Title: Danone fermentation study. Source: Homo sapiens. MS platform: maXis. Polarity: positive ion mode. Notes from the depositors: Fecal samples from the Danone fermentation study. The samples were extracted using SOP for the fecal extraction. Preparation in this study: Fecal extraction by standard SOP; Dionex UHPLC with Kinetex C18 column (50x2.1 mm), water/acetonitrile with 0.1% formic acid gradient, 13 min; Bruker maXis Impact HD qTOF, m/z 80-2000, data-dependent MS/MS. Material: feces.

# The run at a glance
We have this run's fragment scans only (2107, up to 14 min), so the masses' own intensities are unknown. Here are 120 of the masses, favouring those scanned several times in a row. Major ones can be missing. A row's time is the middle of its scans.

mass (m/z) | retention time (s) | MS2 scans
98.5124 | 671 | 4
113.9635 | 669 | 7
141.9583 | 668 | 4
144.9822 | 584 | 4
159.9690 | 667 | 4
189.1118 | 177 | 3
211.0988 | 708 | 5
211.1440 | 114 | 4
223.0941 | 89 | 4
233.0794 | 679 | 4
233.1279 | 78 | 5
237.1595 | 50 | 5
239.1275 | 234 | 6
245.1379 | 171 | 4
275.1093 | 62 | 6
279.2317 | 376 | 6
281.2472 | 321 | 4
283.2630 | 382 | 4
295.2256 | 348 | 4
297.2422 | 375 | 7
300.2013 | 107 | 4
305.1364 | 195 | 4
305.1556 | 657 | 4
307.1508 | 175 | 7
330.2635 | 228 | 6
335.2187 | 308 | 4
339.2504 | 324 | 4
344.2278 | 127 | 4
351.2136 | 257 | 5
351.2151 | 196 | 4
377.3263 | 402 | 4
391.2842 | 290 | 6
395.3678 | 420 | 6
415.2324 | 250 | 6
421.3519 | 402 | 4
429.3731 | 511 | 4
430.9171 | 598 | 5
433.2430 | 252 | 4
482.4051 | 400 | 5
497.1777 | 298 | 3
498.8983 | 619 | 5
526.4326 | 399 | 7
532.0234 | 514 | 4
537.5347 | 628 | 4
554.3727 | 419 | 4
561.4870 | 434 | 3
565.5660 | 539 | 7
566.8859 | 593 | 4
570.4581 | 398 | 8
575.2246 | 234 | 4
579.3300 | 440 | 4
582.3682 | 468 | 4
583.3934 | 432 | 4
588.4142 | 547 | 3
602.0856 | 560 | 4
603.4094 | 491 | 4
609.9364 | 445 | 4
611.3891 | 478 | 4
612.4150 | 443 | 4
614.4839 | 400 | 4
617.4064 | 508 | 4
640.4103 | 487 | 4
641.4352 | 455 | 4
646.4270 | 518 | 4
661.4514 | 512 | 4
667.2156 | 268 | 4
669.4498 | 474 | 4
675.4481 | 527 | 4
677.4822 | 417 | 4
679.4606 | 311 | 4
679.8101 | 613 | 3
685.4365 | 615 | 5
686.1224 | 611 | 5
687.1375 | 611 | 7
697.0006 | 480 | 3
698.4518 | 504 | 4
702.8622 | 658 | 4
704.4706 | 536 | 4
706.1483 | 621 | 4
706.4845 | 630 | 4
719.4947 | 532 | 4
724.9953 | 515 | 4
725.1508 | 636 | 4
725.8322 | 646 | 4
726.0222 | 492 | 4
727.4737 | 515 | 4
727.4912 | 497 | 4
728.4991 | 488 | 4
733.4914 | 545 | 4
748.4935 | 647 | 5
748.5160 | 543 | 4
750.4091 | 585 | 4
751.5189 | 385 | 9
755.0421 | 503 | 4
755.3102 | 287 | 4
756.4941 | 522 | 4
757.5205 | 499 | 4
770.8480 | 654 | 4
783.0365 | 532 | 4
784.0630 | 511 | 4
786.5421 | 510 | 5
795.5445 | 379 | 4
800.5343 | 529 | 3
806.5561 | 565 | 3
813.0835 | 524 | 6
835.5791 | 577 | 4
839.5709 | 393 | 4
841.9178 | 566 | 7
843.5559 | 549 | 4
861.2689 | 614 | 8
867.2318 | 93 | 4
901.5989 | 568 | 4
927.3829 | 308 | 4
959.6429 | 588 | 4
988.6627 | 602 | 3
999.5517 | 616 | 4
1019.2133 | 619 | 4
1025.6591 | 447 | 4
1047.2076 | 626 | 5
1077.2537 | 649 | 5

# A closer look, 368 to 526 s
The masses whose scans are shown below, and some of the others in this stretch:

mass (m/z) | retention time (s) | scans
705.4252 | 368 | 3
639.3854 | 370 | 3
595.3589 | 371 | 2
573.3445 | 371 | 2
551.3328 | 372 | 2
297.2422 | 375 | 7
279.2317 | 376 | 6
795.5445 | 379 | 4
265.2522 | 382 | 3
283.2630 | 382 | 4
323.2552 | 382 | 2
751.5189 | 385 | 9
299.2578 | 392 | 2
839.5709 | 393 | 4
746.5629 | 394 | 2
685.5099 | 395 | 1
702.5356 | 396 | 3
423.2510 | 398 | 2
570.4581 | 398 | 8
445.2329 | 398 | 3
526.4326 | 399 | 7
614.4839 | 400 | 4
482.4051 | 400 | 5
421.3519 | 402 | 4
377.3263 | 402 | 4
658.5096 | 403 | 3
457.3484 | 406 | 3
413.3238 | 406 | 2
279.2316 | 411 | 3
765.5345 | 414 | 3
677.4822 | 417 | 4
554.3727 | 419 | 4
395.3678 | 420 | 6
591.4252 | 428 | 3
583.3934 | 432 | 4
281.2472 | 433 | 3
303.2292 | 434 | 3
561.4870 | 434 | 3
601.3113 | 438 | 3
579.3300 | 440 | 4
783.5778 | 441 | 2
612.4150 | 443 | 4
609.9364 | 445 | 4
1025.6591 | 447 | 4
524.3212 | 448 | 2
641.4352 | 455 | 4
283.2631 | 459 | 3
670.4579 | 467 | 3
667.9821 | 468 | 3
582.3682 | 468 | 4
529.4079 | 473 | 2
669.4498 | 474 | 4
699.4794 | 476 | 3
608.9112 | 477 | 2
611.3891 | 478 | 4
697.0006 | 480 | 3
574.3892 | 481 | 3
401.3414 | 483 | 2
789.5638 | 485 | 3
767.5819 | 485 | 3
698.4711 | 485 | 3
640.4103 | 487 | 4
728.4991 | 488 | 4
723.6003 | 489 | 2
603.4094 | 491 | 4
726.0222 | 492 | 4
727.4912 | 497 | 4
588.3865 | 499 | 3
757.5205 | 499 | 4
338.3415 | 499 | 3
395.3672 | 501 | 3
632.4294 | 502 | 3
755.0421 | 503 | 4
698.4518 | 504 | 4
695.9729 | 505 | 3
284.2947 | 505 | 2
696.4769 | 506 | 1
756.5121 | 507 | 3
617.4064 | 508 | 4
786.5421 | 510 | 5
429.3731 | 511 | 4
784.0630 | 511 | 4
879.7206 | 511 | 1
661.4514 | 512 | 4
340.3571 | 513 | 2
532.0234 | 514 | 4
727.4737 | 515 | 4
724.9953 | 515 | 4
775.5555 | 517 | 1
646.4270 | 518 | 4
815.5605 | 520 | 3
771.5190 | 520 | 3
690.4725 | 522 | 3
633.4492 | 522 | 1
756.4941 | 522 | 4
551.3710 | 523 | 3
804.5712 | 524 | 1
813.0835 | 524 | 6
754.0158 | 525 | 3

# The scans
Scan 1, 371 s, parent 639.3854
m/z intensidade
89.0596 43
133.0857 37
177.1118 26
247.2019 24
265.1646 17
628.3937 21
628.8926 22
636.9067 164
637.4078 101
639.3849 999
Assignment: Small ions: 133.0857 C6H13O3+, 89.0596 C4H9O2+. Commonly read as 133.0857 (polyethylene glycol unit), 89.0596 (polyethylene glycol unit), though other structures fit.

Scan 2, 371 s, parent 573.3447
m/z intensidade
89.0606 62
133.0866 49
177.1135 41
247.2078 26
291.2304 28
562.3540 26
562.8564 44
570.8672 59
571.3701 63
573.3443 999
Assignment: No annotation.

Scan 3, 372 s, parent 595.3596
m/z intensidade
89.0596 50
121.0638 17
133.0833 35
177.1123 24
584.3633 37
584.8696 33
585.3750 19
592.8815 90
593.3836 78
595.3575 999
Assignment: Small ions: 89.0596 C4H9O2+. Commonly read as 89.0596 (polyethylene glycol unit), though other structures fit.

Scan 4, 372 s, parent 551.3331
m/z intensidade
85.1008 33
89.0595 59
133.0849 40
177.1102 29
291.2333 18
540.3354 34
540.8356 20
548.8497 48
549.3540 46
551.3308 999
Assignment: Small ions: 89.0595 C4H9O2+, 85.1008 C6H13+. Commonly read as 89.0595 (polyethylene glycol unit), though other structures fit.

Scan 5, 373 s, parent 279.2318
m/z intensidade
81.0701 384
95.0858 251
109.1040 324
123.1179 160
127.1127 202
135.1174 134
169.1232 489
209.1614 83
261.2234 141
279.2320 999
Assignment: Ion formula C18H31O2+; adduct and structure open.

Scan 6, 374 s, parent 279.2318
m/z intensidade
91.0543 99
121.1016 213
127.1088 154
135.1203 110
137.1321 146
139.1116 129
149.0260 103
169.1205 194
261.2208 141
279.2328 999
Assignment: Ion formula C18H31O2+; adduct and structure open.

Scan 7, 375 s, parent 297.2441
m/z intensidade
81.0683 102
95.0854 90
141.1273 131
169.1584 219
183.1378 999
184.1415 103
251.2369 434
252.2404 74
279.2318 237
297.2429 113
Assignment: Small ions: 169.1584 C11H21O+, 141.1273 C9H17O+, 95.0854 C7H11+.

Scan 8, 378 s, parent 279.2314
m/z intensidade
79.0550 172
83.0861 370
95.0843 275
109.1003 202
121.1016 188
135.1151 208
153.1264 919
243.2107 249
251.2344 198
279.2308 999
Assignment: Best ion formula, uncertain: C18H31O2+. Confidence 0.65.
Peak formulas, by exact mass:
79.0550: C6H7+
83.0861: C6H11+
109.1003: C8H13+
121.1016: C9H13+
153.1264: C10H17O+
243.2107: C18H27+ (2 H2O lost)
279.2308: precursor

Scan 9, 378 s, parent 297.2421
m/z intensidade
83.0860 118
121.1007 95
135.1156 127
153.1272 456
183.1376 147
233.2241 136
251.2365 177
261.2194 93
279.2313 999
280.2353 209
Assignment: Likely formula C18H32O3 ([M+H]+, ion C18H33O3+). Confidence 0.84.
Peak formulas, by exact mass:
83.0860: C6H11+
121.1007: C9H13+
153.1272: C10H17O+
183.1376: C11H19O2+
251.2365: C17H31O+ (CH2O2 lost)
279.2313: C18H31O2+ (H2O lost)

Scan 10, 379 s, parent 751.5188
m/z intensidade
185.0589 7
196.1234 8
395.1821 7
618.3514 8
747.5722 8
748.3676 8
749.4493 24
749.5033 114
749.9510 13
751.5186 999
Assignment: Best ion formula, uncertain: C37H76NaO13+. This ion alone may not settle the call.

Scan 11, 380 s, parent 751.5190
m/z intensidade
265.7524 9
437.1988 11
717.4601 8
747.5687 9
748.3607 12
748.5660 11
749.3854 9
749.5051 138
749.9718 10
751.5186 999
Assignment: Best ion formula, uncertain: C37H76NaO13+. This ion alone may not settle the call.

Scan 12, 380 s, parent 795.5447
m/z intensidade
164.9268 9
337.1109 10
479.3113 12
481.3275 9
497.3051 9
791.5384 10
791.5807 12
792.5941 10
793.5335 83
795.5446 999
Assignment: Best ion formula, uncertain: C39H80NaO14+. This ion alone may not settle the call.

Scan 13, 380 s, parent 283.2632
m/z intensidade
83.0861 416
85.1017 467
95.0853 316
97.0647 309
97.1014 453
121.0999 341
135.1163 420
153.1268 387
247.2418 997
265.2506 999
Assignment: Ion formula C18H35O2+; adduct and structure open. Confidence 1.00.
Peak formulas, by exact mass:
83.0861: C6H11+
85.1017: C6H13+
95.0853: C7H11+
97.0647: C6H9O+
97.1014: C7H13+
135.1163: C10H15+
153.1268: C10H17O+
247.2418: C18H31+ (2 H2O lost)

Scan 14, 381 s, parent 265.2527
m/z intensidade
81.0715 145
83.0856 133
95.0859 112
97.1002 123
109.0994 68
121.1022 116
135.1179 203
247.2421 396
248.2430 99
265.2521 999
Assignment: Ion formula C18H33O+; adduct and structure open. This scan alone may not settle the call. Confidence 0.98.
Peak formulas, by exact mass:
83.0856: C6H11+
95.0859: C7H11+
97.1002: C7H13+
247.2421: C18H31+ (H2O lost)
265.2521: precursor

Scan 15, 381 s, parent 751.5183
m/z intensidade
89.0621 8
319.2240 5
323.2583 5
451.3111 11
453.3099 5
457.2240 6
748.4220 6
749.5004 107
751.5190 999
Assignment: Best ion formula, uncertain: C37H76NaO13+. This ion alone may not settle the call.

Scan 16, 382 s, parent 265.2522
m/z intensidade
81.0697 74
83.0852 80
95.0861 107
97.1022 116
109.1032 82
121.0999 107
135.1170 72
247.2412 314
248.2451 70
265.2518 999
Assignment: Ion formula C18H33O+; adduct and structure open. This scan alone may not settle the call. Confidence 0.98.
Peak formulas, by exact mass:
81.0697: C6H9+
83.0852: C6H11+
95.0861: C7H11+
135.1170: C10H15+
247.2412: C18H31+ (H2O lost)
265.2518: precursor

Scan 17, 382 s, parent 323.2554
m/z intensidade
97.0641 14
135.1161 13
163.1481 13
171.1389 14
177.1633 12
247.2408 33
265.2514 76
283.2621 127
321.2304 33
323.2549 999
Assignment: Best ion formula, uncertain: C18H36NaO3+. Confidence 0.85.
Peak formulas, by exact mass:
97.0641: C6H9O+
135.1161: C10H15+
163.1481: C12H19+
177.1633: C13H21+
247.2408: C18H31+
265.2514: C18H33O+
283.2621: C18H35O2+ (HNaO lost)
323.2549: precursor

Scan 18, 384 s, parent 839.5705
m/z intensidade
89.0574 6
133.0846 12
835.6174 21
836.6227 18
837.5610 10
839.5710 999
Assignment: Best ion formula, uncertain: C41H84NaO15+. This ion alone may not settle the call.

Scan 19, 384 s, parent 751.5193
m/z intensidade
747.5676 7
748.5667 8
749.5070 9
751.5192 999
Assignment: Best ion formula, uncertain: C37H76NaO13+. This ion alone may not settle the call.

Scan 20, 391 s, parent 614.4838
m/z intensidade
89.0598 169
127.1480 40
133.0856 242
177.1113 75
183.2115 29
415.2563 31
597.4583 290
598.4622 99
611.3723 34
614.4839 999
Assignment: Tentatively CCCCCCCCCCCCCOCCOCCOCCOCCOCCOCCOCCOCCOCCO or a related isomer (C31H64O10, [M+NH4]+). Confidence 0.51. Class: Organooxygen compounds.
Peak formulas, by exact mass:
89.0598: C4H9O2+
127.1480: C9H19+
133.0856: C6H13O3+
177.1113: C8H17O4+
183.2115: C13H27+
597.4583: C31H65O10+ (NH3 lost)
614.4839: precursor
Structure candidates for C31H64O10 [M+NH4]+, most likely first:
CCCCCCCCCCCCCOCCOCCOCCOCCOCCOCCOCCOCCOCCO, p=37%
CC(C)CCCCCCCCCCOCCOCCOCCOCCOCCOCCOCCOCCOCCO, p=6%
CCCCCCCCCCC(C)COCCOCCOCCOCCOCCOCCOCCOCCOCCO, p=4%
not listed, p=53%

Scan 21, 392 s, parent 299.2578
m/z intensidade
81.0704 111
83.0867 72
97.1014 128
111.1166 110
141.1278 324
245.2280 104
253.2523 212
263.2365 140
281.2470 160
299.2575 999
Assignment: Likely formula C18H34O3 ([M+H]+, ion C18H35O3+). Confidence 0.89. Class: Fatty Acyls.
Peak formulas, by exact mass:
81.0704: C6H9+
97.1014: C7H13+
111.1166: C8H15+
141.1278: C9H17O+
253.2523: C17H33O+ (CH2O2 lost)
263.2365: C18H31O+ (2 H2O lost)
281.2470: C18H33O2+ (H2O lost)
299.2575: precursor
Structure candidates for C18H34O3 [M+H]+, most likely first:
10-Oxooctadecanoic acid, CCCCCCCCC(=O)CCCCCCCCC(=O)O, p=26%
FA 18:1+1O, CCCCCCCCC1OC1CCCCCCCC(=O)O, p=5%
not listed, p=69%

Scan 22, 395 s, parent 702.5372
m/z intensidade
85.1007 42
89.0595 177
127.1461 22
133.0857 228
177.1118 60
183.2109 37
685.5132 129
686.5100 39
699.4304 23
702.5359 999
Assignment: Tentatively CCCCCCCCCCCCCOCCOCCOCCOCCOCCOCCOCCOCCOCCOCCOCCO or a related isomer (C35H72O12, [M+NH4]+). Confidence 0.52. Class: Organooxygen compounds.
Peak formulas, by exact mass:
85.1007: C6H13+
89.0595: C4H9O2+
133.0857: C6H13O3+
177.1118: C8H17O4+
183.2109: C13H27+
702.5359: precursor
Structure candidates for C35H72O12 [M+NH4]+, most likely first:
CCCCCCCCCCCCCOCCOCCOCCOCCOCCOCCOCCOCCOCCOCCOCCO, p=41%
CC(C)CCCCCCCCCCOCCOCCOCCOCCOCCOCCOCCOCCOCCOCCOCCO, p=7%
not listed, p=52%

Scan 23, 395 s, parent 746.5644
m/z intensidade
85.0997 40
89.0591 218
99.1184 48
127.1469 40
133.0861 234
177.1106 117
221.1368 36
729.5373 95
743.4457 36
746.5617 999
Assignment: Losses from the precursor: NH3 to 729.5373. Small ions: 133.0861 C6H13O3+, 89.0591 C4H9O2+. Commonly read as 133.0861 (polyethylene glycol unit), 89.0591 (polyethylene glycol unit), though other structures fit.

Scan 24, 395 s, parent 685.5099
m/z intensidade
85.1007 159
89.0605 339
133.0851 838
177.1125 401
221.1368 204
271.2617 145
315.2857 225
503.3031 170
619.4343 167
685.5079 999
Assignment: Appears at about the same time as scan 22, and together they fit one molecule, C35H72O12, as [M+NH4]+ there and [M+H]+ here. Tentatively CCCCCCCCCCCCCOCCOCCOCCOCCOCCOCCOCCOCCOCCOCCOCCO or a related isomer (C35H72O12, [M+H]+). Confidence 0.51. Class: Organooxygen compounds.
Peak formulas, by exact mass:
85.1007: C6H13+
89.0605: C4H9O2+
133.0851: C6H13O3+
177.1125: C8H17O4+
685.5079: precursor
Structure candidates for C35H72O12 [M+H]+, most likely first:
CCCCCCCCCCCCCOCCOCCOCCOCCOCCOCCOCCOCCOCCOCCOCCO, p=37%
CC(C)CCCCCCCCCCOCCOCCOCCOCCOCCOCCOCCOCCOCCOCCOCCO, p=4%
not listed, p=59%

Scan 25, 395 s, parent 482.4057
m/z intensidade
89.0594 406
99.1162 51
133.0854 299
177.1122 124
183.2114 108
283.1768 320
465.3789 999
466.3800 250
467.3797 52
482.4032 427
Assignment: Likely formula C25H52O7 ([M+NH4]+, ion C25H56NO7+). Confidence 0.88. Class: Organooxygen compounds.
Peak formulas, by exact mass:
99.1162: C7H15+
183.2114: C13H27+
465.3789: C25H53O7+ (NH3 lost)
482.4032: precursor
Structure candidates for C25H52O7 [M+NH4]+, most likely first:
CCCCCCCCCCCCCOCCOCCOCCOCCOCCOCCO, p=33%
CC(C)CCCCCCCCCCOCCOCCOCCOCCOCCOCCO, p=15%
not listed, p=52%

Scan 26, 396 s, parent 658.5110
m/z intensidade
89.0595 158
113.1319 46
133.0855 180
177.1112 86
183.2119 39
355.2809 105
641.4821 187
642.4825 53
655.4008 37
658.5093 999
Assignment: Likely formula C33H68O11 ([M+NH4]+, ion C33H72NO11+). This scan alone may not settle the call. Confidence 0.77.
Peak formulas, by exact mass:
89.0595: C4H9O2+
113.1319: C8H17+
133.0855: C6H13O3+
177.1112: C8H17O4+
641.4821: C33H69O11+ (NH3 lost)
658.5093: precursor
Structure candidates for C33H68O11 [M+NH4]+, most likely first:
C13-Alcohol-10-ethoxylate, CCCCCCCCCCCCCOCCOCCOCCOCCOCCOCCOCCOCCOCCOCCO, p=31%
CCCCCCCOCCOCCOCCOCCOCCOCCOCCOCCOCCOCCOCCCCCC, p=3%
not listed, p=66%

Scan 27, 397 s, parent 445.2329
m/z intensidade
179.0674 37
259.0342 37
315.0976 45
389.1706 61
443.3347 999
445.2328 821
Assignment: Best ion formula, uncertain: C20H39NaO7P+.

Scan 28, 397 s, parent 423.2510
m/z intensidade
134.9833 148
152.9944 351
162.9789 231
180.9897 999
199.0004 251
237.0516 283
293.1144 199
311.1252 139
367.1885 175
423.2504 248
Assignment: [M+H]+ of C20H39O7P, probably dibutyl 2-dibutoxyphosphorylbutanedioate, CCCCOC(=O)CC(C(=O)OCCCC)P(=O)(OCCCC)OCCCC. Confidence 0.76.
Peak formulas, by exact mass:
134.9833: C3H4O4P+
152.9944: C3H6O5P+
162.9789: C4H4O5P+
180.9897: C4H6O6P+
199.0004: C4H8O7P+
237.0516: C8H14O6P+
293.1144: C12H22O6P+
311.1252: C12H24O7P+
367.1885: C16H32O7P+ (C4H8 lost)
423.2504: precursor
Structure candidates for C20H39O7P [M+H]+, most likely first:
dibutyl 2-dibutoxyphosphorylbutanedioate, CCCCOC(=O)CC(C(=O)OCCCC)P(=O)(OCCCC)OCCCC, p=76%
not listed, p=24%

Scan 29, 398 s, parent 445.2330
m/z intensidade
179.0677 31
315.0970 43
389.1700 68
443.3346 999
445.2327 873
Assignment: Comes out with scan 28, and the two masses fit one molecule, C20H39O7P, as [M+H]+ there and [M+Na]+ here. So this ion is probably C20H39NaO7P+.

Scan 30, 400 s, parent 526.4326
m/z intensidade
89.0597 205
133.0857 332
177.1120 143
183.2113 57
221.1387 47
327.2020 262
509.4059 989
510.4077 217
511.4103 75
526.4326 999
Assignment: Likely formula C27H56O8 ([M+NH4]+, ion C27H60NO8+).

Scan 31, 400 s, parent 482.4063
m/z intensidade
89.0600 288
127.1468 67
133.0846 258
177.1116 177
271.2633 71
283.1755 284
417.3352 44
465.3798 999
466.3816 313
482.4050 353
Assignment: Losses from the precursor: NH3 to 465.3798. Small ions: 89.0600 C4H9O2+. Commonly read as 89.0600 (polyethylene glycol unit), though other structures fit.

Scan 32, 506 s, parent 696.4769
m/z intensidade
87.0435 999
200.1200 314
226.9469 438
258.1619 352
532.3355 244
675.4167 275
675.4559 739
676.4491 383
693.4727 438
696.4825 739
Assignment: Small ions: 87.0435 C4H7O2+.

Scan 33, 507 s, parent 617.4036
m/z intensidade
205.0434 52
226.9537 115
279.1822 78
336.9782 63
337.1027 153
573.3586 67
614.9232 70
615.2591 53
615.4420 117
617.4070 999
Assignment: Best ion formula, uncertain: C36H57O8+. This scan alone may not settle the call.

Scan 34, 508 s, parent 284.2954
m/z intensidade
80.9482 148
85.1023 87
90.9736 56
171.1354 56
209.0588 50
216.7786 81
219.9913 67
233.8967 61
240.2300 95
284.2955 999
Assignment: Best ion formula, uncertain: C18H38NO+. This scan alone may not settle the call.

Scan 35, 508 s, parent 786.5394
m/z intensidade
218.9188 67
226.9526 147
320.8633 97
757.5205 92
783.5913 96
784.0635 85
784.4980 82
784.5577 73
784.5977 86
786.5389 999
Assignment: Best ion formula, uncertain: C46H77NO7P+. This scan alone may not settle the call.

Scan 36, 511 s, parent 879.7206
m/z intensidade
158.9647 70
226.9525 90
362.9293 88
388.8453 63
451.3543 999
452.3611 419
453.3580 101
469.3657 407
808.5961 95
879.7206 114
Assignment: Best ion formula, uncertain: C58H96NaO4+. Confidence 0.88. Class: Steroids and steroid derivatives.
Peak formulas, by exact mass:
451.3543: C29H48NaO2+
452.3611: C29H49NaO2+•
879.7206: precursor

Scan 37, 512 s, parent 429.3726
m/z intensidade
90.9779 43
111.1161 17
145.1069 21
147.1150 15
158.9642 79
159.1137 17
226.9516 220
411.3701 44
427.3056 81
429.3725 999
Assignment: Ion formula C29H49O2+; adduct and structure open. This scan alone may not settle the call.

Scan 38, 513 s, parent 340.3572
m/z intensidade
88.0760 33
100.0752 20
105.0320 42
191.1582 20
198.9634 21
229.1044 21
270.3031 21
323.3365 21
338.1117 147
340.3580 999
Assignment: Ion formula C22H46NO+; adduct and structure open. This scan alone may not settle the call.

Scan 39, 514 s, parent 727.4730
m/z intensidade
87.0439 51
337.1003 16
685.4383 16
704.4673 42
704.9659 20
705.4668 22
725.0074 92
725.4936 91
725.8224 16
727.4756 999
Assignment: Small ions: 87.0439 C4H7O2+.

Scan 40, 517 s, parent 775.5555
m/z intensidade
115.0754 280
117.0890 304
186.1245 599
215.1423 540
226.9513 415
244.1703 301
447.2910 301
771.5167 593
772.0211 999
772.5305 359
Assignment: Best ion formula, uncertain: C43H75N4O8+. This ion alone may not settle the call.

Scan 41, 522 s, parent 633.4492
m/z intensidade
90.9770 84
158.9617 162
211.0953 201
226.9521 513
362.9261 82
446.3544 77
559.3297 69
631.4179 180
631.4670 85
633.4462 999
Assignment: Best ion formula, uncertain: C39H62NaO5+. This ion alone may not settle the call.

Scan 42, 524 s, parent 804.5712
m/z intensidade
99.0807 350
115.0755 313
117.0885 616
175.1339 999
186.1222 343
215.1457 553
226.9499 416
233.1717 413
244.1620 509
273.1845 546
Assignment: Small ions: 115.0755 C6H11O2+, 99.0807 C6H11O+.

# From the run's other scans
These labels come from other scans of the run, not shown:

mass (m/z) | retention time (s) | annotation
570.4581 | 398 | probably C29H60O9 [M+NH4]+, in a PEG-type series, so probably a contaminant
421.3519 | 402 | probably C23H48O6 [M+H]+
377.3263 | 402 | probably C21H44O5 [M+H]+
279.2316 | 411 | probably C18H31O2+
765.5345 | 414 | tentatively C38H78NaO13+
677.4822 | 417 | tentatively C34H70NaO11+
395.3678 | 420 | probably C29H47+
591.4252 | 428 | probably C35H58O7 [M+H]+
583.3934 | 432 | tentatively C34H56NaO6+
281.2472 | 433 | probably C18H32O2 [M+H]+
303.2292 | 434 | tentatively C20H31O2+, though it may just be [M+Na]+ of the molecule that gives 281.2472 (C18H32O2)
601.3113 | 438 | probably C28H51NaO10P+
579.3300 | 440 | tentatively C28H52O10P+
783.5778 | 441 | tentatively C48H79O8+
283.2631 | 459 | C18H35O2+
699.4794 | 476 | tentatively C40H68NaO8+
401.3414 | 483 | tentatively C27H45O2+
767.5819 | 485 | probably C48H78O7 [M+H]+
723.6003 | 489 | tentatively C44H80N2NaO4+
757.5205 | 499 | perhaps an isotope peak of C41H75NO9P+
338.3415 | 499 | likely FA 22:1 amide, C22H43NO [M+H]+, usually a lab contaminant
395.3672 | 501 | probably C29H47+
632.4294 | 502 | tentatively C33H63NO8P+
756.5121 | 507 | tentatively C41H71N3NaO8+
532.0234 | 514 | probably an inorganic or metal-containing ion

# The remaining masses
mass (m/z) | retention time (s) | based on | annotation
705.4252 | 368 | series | probably an ethoxylated polymer, in a series 44.026 Da apart in neutral mass
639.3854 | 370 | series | probably an ethoxylated polymer, in a series 44.026 Da apart in neutral mass
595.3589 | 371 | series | probably an ethoxylated polymer, in a series 44.026 Da apart in neutral mass
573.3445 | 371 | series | probably an ethoxylated polymer, in a series 44.026 Da apart in neutral mass
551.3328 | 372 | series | probably an ethoxylated polymer, in a series 44.026 Da apart in neutral mass
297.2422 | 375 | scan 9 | probably C18H32O3 [M+H]+
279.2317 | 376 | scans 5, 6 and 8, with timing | probably [M+H-H2O]+ of the molecule that gives 297.2422 (C18H32O3)
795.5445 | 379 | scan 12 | tentatively C39H80NaO14+
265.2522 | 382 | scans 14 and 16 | probably C18H33O+
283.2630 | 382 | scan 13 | C18H35O2+
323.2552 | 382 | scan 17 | tentatively C18H36NaO3+
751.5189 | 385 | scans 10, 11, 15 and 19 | tentatively C37H76NaO13+
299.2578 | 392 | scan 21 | probably C18H34O3 [M+H]+
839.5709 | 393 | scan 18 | tentatively C41H84NaO15+
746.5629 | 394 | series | probably an ethoxylated polymer, in a series 44.026 Da apart in neutral mass
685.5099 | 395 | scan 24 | tentatively CCCCCCCCCCCCCOCCOCCOCCOCCOCCOCCOCCOCCOCCOCCOCCO or an isomer, C35H72O12 [M+H]+, usually a lab contaminant
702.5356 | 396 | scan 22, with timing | probably [M+NH4]+ of the molecule that gives 685.5099 (C35H72O12), usually a lab contaminant
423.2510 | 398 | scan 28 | likely dibutyl 2-dibutoxyphosphorylbutanedioate, C20H39O7P [M+H]+, usually a lab contaminant
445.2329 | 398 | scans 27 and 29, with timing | probably [M+Na]+ of the molecule that gives 423.2510 (likely dibutyl 2-dibutoxyphosphorylbutanedioate), usually a lab contaminant
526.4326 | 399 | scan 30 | probably C27H56O8 [M+NH4]+, in a PEG-type series, so probably a contaminant
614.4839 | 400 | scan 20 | tentatively CCCCCCCCCCCCCOCCOCCOCCOCCOCCOCCOCCOCCOCCO or an isomer, C31H64O10 [M+NH4]+, usually a lab contaminant
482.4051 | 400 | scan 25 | probably C25H52O7 [M+NH4]+, in a PEG-type series, so probably a contaminant
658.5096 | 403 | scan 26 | probably C33H68O11 [M+NH4]+, in a PEG-type series, so probably a contaminant
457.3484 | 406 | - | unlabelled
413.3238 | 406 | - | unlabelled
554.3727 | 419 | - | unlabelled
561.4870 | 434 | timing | probably [2M+H]+ of the molecule that gives 281.2472 (C18H32O2)
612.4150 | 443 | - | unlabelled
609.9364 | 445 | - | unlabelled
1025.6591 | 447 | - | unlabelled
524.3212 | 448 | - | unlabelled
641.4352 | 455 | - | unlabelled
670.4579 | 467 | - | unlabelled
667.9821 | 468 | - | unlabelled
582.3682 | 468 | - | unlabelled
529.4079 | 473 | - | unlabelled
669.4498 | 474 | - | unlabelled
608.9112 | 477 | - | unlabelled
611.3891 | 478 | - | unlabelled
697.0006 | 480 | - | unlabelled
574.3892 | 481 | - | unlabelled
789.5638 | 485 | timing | probably [M+Na]+ of the molecule that gives 767.5819 (C48H78O7)
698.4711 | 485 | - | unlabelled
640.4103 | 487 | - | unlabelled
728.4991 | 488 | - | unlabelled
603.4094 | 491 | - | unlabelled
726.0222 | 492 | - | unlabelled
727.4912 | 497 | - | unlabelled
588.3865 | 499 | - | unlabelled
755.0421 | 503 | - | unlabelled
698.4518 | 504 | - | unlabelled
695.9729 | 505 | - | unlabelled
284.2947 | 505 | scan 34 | tentatively C18H38NO+
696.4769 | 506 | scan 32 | unlabelled
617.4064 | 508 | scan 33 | tentatively C36H57O8+
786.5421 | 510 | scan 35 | tentatively C46H77NO7P+
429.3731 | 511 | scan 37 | probably C29H49O2+
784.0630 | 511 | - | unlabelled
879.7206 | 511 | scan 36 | tentatively C58H96NaO4+
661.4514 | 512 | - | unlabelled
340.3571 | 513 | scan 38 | probably C22H46NO+
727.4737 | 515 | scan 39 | unlabelled
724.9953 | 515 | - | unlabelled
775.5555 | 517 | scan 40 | tentatively C43H75N4O8+
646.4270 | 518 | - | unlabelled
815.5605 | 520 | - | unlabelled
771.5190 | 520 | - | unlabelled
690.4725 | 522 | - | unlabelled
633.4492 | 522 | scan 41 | tentatively C39H62NaO5+
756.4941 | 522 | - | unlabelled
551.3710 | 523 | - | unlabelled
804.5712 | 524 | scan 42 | unlabelled
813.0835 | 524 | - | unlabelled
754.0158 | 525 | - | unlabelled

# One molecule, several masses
- At 375 s, 2 masses probably come from one molecule, C18H32O3: 297.2422 [M+H]+ and 279.2317 [M+H-H2O]+.
- At 395 s, 2 masses probably come from one molecule, tentatively CCCCCCCCCCCCCOCCOCCOCCOCCOCCOCCOCCOCCOCCOCCOCCO or an isomer (C35H72O12), usually a lab contaminant: 685.5099 [M+H]+ and 702.5356 [M+NH4]+.
- At 398 s, 2 masses probably come from one molecule, likely dibutyl 2-dibutoxyphosphorylbutanedioate (C20H39O7P), usually a lab contaminant: 423.2510 [M+H]+ and 445.2329 [M+Na]+.
- At 433 s, 2 masses probably come from one molecule, C18H32O2: 281.2472 [M+H]+ and 561.4870 [2M+H]+.
- At 485 s, 2 masses probably come from one molecule, C48H78O7: 767.5819 [M+H]+ and 789.5638 [M+Na]+.